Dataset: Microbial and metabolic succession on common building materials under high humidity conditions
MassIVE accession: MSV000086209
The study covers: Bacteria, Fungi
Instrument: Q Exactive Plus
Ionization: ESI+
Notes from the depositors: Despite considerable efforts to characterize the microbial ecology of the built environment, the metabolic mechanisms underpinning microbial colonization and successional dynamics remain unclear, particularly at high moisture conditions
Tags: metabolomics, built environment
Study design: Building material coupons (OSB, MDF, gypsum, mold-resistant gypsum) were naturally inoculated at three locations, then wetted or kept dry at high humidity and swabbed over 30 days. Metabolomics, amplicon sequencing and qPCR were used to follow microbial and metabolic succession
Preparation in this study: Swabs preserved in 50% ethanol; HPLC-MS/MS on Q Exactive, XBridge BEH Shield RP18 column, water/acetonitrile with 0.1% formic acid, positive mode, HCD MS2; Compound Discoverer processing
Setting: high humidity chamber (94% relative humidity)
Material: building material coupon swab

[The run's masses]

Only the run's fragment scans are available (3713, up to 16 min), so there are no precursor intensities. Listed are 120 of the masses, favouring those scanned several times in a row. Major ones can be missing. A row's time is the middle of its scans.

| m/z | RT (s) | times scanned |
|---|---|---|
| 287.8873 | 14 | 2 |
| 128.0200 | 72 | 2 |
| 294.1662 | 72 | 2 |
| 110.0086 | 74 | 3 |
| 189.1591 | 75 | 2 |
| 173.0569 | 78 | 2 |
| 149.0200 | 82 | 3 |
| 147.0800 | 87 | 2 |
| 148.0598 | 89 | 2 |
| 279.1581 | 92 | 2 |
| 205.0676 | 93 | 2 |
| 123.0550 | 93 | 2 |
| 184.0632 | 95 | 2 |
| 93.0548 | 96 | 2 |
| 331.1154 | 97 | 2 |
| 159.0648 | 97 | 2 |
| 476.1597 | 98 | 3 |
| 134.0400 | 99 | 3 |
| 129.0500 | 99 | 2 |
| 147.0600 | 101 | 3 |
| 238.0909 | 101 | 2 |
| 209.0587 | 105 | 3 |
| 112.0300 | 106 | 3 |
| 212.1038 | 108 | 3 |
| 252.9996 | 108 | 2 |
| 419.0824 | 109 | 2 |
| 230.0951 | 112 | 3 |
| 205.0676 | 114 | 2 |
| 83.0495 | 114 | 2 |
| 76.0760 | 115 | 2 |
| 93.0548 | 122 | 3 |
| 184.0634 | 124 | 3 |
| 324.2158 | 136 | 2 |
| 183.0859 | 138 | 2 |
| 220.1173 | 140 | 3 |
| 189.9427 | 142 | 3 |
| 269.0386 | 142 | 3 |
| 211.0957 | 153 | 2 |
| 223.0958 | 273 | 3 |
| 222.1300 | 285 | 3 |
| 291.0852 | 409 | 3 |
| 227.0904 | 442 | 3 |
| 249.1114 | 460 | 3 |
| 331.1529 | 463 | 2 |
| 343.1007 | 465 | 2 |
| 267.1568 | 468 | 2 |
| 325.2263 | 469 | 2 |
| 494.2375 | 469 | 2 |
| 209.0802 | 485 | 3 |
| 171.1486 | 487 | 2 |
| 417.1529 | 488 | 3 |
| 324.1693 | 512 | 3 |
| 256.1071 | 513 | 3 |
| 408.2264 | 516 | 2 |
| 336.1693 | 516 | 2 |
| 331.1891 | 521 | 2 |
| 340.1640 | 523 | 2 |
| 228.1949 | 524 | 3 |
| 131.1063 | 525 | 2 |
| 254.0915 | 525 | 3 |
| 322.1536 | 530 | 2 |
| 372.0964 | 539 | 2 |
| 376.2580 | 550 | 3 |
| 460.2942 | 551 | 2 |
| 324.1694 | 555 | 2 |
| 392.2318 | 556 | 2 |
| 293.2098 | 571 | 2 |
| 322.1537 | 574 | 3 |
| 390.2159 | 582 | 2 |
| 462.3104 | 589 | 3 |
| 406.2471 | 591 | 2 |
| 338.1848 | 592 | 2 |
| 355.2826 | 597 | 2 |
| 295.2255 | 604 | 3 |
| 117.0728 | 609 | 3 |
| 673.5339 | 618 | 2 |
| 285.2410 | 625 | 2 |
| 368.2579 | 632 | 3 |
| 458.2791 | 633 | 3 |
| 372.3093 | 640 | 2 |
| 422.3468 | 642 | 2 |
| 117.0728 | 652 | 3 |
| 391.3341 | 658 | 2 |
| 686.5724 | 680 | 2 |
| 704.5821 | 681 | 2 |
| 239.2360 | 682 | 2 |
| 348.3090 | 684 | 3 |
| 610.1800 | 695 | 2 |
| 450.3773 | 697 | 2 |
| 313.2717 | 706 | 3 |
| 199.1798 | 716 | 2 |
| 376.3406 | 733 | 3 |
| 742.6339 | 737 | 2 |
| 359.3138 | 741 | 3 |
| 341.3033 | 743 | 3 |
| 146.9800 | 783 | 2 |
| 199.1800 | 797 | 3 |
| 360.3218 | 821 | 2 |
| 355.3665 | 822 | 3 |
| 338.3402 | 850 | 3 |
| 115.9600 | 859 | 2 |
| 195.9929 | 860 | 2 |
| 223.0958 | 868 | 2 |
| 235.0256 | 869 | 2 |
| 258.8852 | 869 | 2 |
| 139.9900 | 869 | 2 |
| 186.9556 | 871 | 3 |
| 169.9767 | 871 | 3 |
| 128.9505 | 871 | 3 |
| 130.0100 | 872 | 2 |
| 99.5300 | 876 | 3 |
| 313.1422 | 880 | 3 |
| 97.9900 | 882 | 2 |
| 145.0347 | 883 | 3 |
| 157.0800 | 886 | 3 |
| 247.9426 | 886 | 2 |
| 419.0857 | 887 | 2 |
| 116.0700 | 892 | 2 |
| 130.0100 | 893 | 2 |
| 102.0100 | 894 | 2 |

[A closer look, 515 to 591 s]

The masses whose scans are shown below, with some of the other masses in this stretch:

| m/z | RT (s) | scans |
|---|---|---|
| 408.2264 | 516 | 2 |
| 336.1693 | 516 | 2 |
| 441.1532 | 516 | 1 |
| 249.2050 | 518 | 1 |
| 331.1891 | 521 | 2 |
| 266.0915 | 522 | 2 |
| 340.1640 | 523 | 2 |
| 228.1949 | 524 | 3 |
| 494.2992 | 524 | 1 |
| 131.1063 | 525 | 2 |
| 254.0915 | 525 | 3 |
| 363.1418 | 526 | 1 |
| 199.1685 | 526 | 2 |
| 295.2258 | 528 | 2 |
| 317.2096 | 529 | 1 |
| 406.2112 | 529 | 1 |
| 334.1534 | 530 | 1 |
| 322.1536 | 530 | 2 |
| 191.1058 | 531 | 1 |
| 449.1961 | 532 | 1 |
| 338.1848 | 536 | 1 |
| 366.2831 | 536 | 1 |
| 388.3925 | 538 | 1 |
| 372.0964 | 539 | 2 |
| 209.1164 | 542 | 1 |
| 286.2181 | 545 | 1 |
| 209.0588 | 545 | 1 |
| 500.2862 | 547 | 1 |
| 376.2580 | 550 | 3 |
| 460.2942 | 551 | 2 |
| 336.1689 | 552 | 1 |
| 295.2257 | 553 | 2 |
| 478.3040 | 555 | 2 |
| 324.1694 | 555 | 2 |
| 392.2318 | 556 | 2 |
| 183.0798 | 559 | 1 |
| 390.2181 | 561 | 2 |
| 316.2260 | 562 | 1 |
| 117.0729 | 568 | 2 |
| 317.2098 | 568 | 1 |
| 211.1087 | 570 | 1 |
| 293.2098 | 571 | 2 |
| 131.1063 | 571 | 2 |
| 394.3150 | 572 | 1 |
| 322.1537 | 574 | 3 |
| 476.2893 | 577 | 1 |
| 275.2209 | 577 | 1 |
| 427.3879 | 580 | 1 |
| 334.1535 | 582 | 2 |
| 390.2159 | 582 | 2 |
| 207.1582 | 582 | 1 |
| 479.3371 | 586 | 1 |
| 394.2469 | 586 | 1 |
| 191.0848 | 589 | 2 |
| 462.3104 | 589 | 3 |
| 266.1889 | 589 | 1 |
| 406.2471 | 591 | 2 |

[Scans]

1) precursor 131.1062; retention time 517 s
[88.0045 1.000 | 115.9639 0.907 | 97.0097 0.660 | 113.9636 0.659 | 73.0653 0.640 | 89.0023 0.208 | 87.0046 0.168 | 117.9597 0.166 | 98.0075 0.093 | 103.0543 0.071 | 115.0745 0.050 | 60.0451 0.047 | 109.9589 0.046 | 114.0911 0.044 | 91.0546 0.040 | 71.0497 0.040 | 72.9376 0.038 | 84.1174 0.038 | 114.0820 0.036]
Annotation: Fragments: 115.0745 C6H11O2+, 73.0653 C4H9O+. C7H15O2+; most likely C7H14O2 as [M+H]+. No structure assigned. Some main peaks are unassigned, so the spectrum may be mixed.

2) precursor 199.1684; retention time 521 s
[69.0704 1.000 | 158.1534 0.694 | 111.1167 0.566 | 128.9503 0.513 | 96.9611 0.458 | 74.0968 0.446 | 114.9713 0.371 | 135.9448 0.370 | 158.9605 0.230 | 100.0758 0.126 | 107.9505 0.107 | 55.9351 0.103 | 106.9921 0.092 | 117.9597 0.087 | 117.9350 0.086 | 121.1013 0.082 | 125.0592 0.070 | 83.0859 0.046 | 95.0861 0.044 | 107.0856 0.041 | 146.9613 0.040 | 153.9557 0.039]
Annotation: Peaks explained: 121.1013 C9H13+, 111.1167 C8H15+, 83.0859 C6H11+, 69.0704 C5H9+. C12H23O2+; most likely C12H22O2 as [M+H]+. No structure assigned. Some main peaks are unassigned, so the spectrum may be mixed.

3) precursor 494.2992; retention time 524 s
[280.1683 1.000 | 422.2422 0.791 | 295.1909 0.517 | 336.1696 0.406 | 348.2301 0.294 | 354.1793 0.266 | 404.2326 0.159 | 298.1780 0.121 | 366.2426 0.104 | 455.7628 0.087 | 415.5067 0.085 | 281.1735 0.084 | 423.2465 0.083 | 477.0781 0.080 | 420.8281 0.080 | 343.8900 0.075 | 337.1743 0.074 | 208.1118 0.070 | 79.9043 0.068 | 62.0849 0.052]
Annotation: Fragments: 422.2422 C25H32N3O3+, 280.1683 C19H22NO+. C29H40N3O4+; most likely C29H39N3O4 as [M+H]+. No structure assigned.

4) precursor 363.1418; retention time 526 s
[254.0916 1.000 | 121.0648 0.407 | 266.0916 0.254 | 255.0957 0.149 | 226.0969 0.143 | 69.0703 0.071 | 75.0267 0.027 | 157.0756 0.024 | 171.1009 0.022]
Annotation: Small ions: 121.0648 C8H9O+, 69.0703 C5H9+.

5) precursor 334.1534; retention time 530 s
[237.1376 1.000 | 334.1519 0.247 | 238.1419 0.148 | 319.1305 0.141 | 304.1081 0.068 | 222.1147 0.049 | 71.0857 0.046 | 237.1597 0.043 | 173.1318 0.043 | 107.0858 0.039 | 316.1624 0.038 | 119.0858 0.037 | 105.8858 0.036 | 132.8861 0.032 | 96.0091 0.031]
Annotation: The ion is C20H20N3O2+. May be an in-source fragment.

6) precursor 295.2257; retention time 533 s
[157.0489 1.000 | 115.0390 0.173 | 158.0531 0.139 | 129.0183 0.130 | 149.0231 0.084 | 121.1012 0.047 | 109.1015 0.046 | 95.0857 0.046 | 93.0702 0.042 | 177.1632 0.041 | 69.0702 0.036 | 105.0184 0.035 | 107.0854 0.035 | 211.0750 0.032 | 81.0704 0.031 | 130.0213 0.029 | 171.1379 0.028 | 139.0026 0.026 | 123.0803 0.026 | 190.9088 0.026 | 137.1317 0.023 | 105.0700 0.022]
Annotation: The ion is C18H31O3+. This scan alone may not settle the call. Some main peaks are unassigned, so the spectrum may be mixed.

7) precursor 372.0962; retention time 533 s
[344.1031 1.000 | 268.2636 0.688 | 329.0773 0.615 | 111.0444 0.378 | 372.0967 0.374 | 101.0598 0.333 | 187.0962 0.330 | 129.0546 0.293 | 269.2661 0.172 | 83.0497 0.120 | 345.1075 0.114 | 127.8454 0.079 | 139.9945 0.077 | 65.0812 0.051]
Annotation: Losses from the precursor: CO to 344.1031. The ion is C21H14N3O4+. This scan alone may not settle the call.

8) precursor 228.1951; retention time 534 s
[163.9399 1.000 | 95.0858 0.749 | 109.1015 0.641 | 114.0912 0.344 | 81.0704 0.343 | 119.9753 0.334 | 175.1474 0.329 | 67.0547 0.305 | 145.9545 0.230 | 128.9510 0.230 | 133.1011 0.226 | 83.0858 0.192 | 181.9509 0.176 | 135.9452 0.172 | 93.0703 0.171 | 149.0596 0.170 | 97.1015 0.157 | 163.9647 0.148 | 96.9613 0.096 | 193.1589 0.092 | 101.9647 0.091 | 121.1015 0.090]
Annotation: Fragments: 175.1474 C13H19+, 109.1015 C8H13+, 95.0858 C7H11+, 81.0704 C6H9+. The ion is C13H26NO2+.

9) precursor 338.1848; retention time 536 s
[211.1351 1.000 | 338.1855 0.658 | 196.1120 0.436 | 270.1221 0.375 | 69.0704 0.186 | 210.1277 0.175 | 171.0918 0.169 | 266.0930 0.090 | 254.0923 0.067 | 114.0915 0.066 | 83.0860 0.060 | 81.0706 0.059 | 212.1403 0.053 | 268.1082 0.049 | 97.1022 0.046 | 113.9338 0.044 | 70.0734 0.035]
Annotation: Peaks explained: 270.1221 C15H16N3O2+, 266.0930 C15H12N3O2+, 210.1277 C15H16N+, 196.1120 C14H14N+, 171.0918 C11H11N2+, 69.0704 C5H9+. Best ion formula, uncertain: C20H24N3O2+.

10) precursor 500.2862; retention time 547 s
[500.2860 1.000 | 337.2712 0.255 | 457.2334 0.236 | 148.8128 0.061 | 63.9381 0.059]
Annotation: C29H39N3NaO3+; most likely C29H39N3O3 as [M+Na]+. No structure assigned. Another ion of the same compound would help confirm this.

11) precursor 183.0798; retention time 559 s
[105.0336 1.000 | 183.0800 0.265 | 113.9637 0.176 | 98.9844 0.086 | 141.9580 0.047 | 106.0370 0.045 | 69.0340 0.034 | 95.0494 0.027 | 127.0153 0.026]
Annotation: C13H10O, seen as [M+H]+; assigned to Benzophenone, O=C(c1ccccc1)c1ccccc1. Class: Benzene and substituted derivatives.
Candidates for C13H10O [M+H]+, with the chance of each:
Benzophenone, O=C(c1ccccc1)c1ccccc1 (0.94)
not listed (0.06)

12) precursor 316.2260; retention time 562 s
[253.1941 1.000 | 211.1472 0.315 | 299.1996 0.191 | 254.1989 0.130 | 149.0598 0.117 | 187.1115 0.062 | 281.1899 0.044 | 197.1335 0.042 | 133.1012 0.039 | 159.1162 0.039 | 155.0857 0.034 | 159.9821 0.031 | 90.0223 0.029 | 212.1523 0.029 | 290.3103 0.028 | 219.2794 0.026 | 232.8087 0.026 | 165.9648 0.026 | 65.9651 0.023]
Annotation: Fragment formulas: 299.1996 C20H27O2+, 253.1941 C19H25+, 211.1472 C16H19+, 149.0598 C9H9O2+. C20H30NO2+; most likely C20H26O2 as [M+NH4]+. No structure assigned.
Candidates for C20H26O2 [M+NH4]+, with the chance of each:
CC(C)c1ccc2c(c1)CC(=O)C1C(C)(C=O)CCCC21C (0.17)
CC(C)c1ccc2c(c1)CC1OC(=O)C3(C)CCCC2(C)C13 (0.05)
CC(C)c1ccc2c(c1)CCC1C3(C)CCCC21C(=O)OC3 (in silico) (0.03)
not listed (0.75)

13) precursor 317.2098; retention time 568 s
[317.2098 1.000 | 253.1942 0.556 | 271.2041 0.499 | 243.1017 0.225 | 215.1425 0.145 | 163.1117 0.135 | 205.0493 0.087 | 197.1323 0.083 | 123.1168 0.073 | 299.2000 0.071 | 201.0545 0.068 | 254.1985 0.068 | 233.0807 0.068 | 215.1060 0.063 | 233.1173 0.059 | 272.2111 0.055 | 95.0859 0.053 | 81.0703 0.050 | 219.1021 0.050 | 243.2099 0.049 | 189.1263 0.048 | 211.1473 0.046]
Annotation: Peaks explained: 271.2041 C19H27O+, 253.1942 C19H25+, 215.1425 C15H19O+, 197.1323 C15H17+, 163.1117 C11H15O+, 123.1168 C9H15+. C20H29O3+; most likely C20H28O3 as [M+H]+. No structure assigned.
Candidates, with the chance of each:
7-oxo-13-epi-pimara-8,15-dien-18-oic acid, C=CC1(C)CCC2=C(C1)C(=O)CC1C(C)(C(=O)O)CCCC21C as [M+H]+ (0.33)
C=CC1(C)CCC2=C(CCC3C(C)(C(=O)O)CCCC23C)C1=O as [M+H]+ (0.13)
C=C1C(=O)C23CCC4C(C)(C(=O)O)CCCC4(C)C2CCC1C3 as [M+H]+ (0.07)
CC(C)C1(O)C=C2C(=O)CC3C(C)(C(=O)O)CCCC3(C)C2CC1 as [M+H-H2O]+ (0.04)
Abiesadine e, CC(C)C1=CCC2C(=C1)C(=O)CC1C(C)(C(=O)O)CCCC21C as [M+H]+ (0.03)
not listed (0.40)

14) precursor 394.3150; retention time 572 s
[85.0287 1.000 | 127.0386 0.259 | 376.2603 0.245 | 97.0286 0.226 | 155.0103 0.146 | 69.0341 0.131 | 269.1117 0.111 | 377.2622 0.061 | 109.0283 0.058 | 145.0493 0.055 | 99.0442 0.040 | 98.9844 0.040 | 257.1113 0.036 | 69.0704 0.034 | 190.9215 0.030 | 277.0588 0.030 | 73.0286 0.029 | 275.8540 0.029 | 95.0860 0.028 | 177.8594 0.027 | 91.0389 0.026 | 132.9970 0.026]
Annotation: Peaks explained: 127.0386 C6H7O3+, 97.0286 C5H5O2+, 85.0287 C4H5O2+, 69.0341 C4H5O+. C20H44NO6+; most likely C20H40O6 as [M+NH4]+. No structure assigned.
Candidates for C20H40O6 [M+NH4]+, with the chance of each:
2-(hydroxymethyl)-6-tetradecoxyoxane-3,4,5-triol, CCCCCCCCCCCCCCOC1OC(CO)C(O)C(O)C1O (0.44)
6-(hydroxymethyl)-3-tetradecoxyoxane-2,4,5-triol, CCCCCCCCCCCCCCOC1C(O)OC(CO)C(O)C1O (0.09)
2-[(1R)-1,2-dihydroxyethyl]-5-tetradecoxyoxolane-3,4-diol, CCCCCCCCCCCCCCOC1OC(C(O)CO)C(O)C1O (0.06)
6-(hydroxymethyl)-4-tetradecoxyoxane-2,3,5-triol, CCCCCCCCCCCCCCOC1C(O)C(O)OC(CO)C1O (0.06)
2-(hydroxymethyl)-2-tetradecoxyoxane-3,4,5-triol, CCCCCCCCCCCCCCOC1(CO)OCC(O)C(O)C1O (0.05)
not listed (0.30)

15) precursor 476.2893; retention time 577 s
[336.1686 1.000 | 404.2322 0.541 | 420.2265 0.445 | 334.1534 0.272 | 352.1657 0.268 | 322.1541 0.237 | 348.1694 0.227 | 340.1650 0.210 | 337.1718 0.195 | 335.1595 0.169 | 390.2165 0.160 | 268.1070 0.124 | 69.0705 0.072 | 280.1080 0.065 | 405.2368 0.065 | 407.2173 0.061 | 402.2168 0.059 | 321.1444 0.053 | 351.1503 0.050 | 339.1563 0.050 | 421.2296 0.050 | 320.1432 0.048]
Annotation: Assigned ions: 420.2265 C25H30N3O3+, 404.2322 C25H30N3O2+, 336.1686 C20H22N3O2+. C29H38N3O3+; most likely C29H37N3O3 as [M+H]+. No structure assigned.

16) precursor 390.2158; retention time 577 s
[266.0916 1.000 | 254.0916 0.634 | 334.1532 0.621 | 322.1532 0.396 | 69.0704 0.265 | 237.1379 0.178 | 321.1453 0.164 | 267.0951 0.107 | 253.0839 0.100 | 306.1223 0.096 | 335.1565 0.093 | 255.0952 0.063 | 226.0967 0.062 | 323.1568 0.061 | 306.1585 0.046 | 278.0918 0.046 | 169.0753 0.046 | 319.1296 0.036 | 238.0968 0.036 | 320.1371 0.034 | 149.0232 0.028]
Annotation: Peaks explained: 334.1532 C20H20N3O2+, 266.0916 C15H12N3O2+, 254.0916 C14H12N3O2+. C24H28N3O2+; most likely C24H27N3O2 as [M+H]+. No structure assigned. Class: Indoles and derivatives.
Candidates for C24H27N3O2 [M+H]+, with the chance of each:
C=CC(C)(C)c1[nH]c2c(CC=C(C)C)cccc2c1C=c1nc(O)c(=C)[nH]c1=O (0.12)
C=CC(C)(C)c1[nH]c2cc(CC=C(C)C)ccc2c1C=c1nc(O)c(=C)nc1O (0.10)
C=CC(C)(C)c1[nH]c2ccc(CC=C(C)C)cc2c1C=c1nc(O)c(=C)[nH]c1=O (0.07)
not listed (0.71)

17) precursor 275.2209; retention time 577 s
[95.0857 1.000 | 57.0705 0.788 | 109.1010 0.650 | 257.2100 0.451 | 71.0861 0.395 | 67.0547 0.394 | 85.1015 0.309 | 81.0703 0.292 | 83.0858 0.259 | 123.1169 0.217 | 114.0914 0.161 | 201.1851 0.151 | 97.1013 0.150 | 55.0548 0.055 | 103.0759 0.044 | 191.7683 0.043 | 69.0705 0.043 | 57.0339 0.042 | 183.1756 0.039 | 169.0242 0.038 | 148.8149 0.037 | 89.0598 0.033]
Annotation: Peaks explained: 257.2100 C15H29O3+, 109.1010 C8H13+, 95.0857 C7H11+, 71.0861 C5H11+, 67.0547 C5H7+, 57.0705 C4H9+. [M+H]+ of MG 12:0, C15H30O4.

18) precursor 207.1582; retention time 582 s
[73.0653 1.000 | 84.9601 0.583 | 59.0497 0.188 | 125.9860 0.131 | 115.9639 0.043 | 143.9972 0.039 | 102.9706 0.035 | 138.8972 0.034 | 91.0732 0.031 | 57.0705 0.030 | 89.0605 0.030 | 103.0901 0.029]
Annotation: Fragment formulas: 73.0653 C4H9O+, 59.0497 C3H7O+. C10H23O4+; most likely C10H22O4 as [M+H]+. No structure assigned. Class: Organooxygen compounds.
Candidates for C10H22O4 [M+H]+, with the chance of each:
COCC(C)OCC(C)OCC(C)O (0.29)
2-[2-(2-methoxypropoxy)propoxy]propan-1-ol, COC(C)COC(C)COC(C)CO (0.11)
2-[1-(1-methoxypropan-2-yloxy)propan-2-yloxy]propan-1-ol, COCC(C)OCC(C)OC(C)CO (0.04)
1-[1-(2-methoxypropoxy)propan-2-yloxy]propan-2-ol, COC(C)COCC(C)OCC(C)O (0.04)
not listed (0.52)

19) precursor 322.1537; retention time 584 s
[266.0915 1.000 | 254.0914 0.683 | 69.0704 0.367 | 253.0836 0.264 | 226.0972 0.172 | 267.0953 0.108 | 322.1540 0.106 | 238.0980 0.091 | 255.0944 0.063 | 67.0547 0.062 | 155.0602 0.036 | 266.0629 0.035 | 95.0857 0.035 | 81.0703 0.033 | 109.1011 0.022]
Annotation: Assigned product ions: 266.0915 C15H12N3O2+, 254.0914 C14H12N3O2+, 226.0972 C13H12N3O+, 69.0704 C5H9+. The ion is C19H20N3O2+. Class: Indoles and derivatives.

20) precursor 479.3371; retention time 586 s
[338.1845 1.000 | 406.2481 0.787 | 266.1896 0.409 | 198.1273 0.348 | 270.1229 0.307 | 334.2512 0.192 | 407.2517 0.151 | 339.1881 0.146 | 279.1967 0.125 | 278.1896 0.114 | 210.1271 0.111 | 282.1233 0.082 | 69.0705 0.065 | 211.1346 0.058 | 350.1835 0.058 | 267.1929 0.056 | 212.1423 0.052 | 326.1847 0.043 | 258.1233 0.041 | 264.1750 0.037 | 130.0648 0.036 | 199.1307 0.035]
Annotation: Assigned ions: 406.2481 C25H32N3O2+, 338.1845 C20H24N3O2+, 266.1896 C19H24N+. C29H43N4O2+; most likely C29H39N3O2 as [M+NH4]+. No structure assigned.
Candidates for C29H39N3O2 [M+NH4]+, with the chance of each:
echinulin, C=CC(C)(C)c1[nH]c2c(CC=C(C)C)cc(CC=C(C)C)cc2c1CC1N=C(O)C(C)N=C1O (0.16)
not listed (0.84)

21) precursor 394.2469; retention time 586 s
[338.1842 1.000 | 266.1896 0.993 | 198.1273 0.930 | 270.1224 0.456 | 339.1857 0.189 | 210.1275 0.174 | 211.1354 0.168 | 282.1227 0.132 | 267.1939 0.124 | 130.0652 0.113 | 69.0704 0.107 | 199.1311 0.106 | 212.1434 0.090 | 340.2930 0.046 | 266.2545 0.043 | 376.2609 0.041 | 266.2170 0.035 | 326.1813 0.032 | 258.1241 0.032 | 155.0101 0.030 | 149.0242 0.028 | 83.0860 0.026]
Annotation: Assigned product ions: 338.1842 C20H24N3O2+, 266.1896 C19H24N+, 198.1273 C14H16N+. C24H32N3O2+; most likely C24H31N3O2 as [M+H]+. No structure assigned. Class: Carboxylic acids and derivatives.
Candidates for C24H31N3O2 [M+H]+, with the chance of each:
tardioxopiperazine A, C=CC(C)(C)c1[nH]c2ccc(CC=C(C)C)cc2c1CC1N=C(O)C(C)N=C1O (0.24)
C=CC(C)(C)c1[nH]c2c(CC=C(C)C)cccc2c1CC1NC(=O)C(C)NC1=O (0.20)
CC(C)=CCC12CC3C(=O)NC(C)C(=O)N3C1(CC=C(C)C)Nc1ccccc12 (0.05)
CC(C)=CCN1c2ccccc2C2(CC=C(C)C)CC3C(=O)NC(C)C(=O)N3C12 (0.04)
not listed (0.47)

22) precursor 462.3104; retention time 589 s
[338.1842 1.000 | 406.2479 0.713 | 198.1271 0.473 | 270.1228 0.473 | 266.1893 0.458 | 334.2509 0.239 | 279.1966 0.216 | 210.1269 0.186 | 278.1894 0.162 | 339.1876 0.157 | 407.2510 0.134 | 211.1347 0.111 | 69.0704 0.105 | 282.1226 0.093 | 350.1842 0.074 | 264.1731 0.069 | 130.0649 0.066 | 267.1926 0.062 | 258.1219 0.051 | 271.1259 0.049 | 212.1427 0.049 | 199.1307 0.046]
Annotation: Comes out with scan 20, and the two masses fit one molecule, C29H39N3O2, as [M+NH4]+ there and [M+H]+ here. Losses: C4H8 (butene) to 406.2479. [M+H]+ of echinulin (C29H39N3O2); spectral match. C=CC(C)(C)c1[nH]c2c(CC=C(C)C)cc(CC=C(C)C)cc2c1CC1NC(=O)C(C)NC1=O. Belongs to Organic acids and derivatives > Carboxylic acids and derivatives.

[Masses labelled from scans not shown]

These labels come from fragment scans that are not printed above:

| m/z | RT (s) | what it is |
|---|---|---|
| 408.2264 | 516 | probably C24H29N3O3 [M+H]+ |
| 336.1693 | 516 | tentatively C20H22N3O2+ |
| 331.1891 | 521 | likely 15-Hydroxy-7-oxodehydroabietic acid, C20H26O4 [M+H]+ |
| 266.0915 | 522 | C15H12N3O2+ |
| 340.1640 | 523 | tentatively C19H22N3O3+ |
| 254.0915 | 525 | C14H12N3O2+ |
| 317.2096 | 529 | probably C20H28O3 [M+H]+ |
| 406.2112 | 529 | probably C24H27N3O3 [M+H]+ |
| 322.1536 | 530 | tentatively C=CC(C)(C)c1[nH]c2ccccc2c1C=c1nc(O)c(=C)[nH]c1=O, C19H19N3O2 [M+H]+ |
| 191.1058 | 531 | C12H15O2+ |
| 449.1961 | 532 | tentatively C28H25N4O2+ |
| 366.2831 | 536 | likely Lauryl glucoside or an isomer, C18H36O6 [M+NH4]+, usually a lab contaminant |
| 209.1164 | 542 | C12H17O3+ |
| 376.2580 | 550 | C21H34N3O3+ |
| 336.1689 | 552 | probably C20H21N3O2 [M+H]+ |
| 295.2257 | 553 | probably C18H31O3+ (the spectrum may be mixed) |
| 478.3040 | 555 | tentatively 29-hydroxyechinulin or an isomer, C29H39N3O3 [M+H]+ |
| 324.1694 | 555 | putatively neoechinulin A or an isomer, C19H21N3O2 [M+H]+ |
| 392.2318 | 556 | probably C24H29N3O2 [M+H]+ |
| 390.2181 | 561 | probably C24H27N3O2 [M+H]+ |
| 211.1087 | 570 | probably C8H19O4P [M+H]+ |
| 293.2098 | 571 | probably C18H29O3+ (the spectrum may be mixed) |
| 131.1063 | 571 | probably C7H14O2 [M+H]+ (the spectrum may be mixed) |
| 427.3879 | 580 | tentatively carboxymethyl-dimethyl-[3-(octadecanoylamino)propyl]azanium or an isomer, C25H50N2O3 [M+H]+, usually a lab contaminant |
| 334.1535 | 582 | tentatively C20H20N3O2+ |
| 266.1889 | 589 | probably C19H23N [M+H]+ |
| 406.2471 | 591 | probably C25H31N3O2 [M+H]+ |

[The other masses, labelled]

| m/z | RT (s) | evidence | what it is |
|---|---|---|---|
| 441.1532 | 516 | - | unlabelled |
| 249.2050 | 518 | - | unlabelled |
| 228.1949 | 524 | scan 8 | C13H26NO2+ |
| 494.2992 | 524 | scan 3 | probably C29H39N3O4 [M+H]+ |
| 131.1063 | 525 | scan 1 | probably C7H14O2 [M+H]+ (the spectrum may be mixed) |
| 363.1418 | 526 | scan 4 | unlabelled |
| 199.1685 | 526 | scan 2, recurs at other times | probably C12H22O2 [M+H]+ (the spectrum may be mixed) (perhaps background, or a peak's tail) |
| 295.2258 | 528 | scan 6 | probably C18H31O3+ (the spectrum may be mixed) |
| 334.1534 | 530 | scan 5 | probably C20H20N3O2+ |
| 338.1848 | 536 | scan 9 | tentatively C20H24N3O2+ |
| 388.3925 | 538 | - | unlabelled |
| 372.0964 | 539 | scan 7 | probably C21H14N3O4+ |
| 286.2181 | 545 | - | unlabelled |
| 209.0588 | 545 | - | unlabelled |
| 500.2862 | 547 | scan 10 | probably C29H39N3O3 [M+Na]+ |
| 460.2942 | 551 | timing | probably [M+H-H2O]+ of the molecule that gives 478.3040 (tentatively 29-hydroxyechinulin or an isomer) |
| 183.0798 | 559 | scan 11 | Benzophenone, C13H10O [M+H]+, usually a lab contaminant |
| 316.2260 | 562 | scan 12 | probably C20H26O2 [M+NH4]+ |
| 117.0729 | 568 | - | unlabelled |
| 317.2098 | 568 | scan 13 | probably C20H28O3 [M+H]+ |
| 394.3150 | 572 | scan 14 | probably C20H40O6 [M+NH4]+ |
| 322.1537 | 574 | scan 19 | C19H20N3O2+ |
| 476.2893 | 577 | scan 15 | probably C29H37N3O3 [M+H]+ |
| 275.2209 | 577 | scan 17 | MG 12:0, C15H30O4 [M+H]+ |
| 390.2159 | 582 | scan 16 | probably C24H27N3O2 [M+H]+ |
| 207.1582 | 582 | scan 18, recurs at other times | probably C10H22O4 [M+H]+ (perhaps background, or a peak's tail) |
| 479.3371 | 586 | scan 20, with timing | probably [M+NH4]+ of the molecule that gives 462.3104 (putatively echinulin) |
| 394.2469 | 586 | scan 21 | probably C24H31N3O2 [M+H]+ |
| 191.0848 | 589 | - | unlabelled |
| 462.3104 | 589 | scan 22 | putatively echinulin, C29H39N3O2 [M+H]+ |

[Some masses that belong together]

- At 555 s, 2 masses probably come from one molecule, tentatively 29-hydroxyechinulin or an isomer (C29H39N3O3): 478.3040 [M+H]+ and 460.2942 [M+H-H2O]+.
- At 589 s, 2 masses probably come from one molecule, putatively echinulin (C29H39N3O2): 462.3104 [M+H]+ and 479.3371 [M+NH4]+.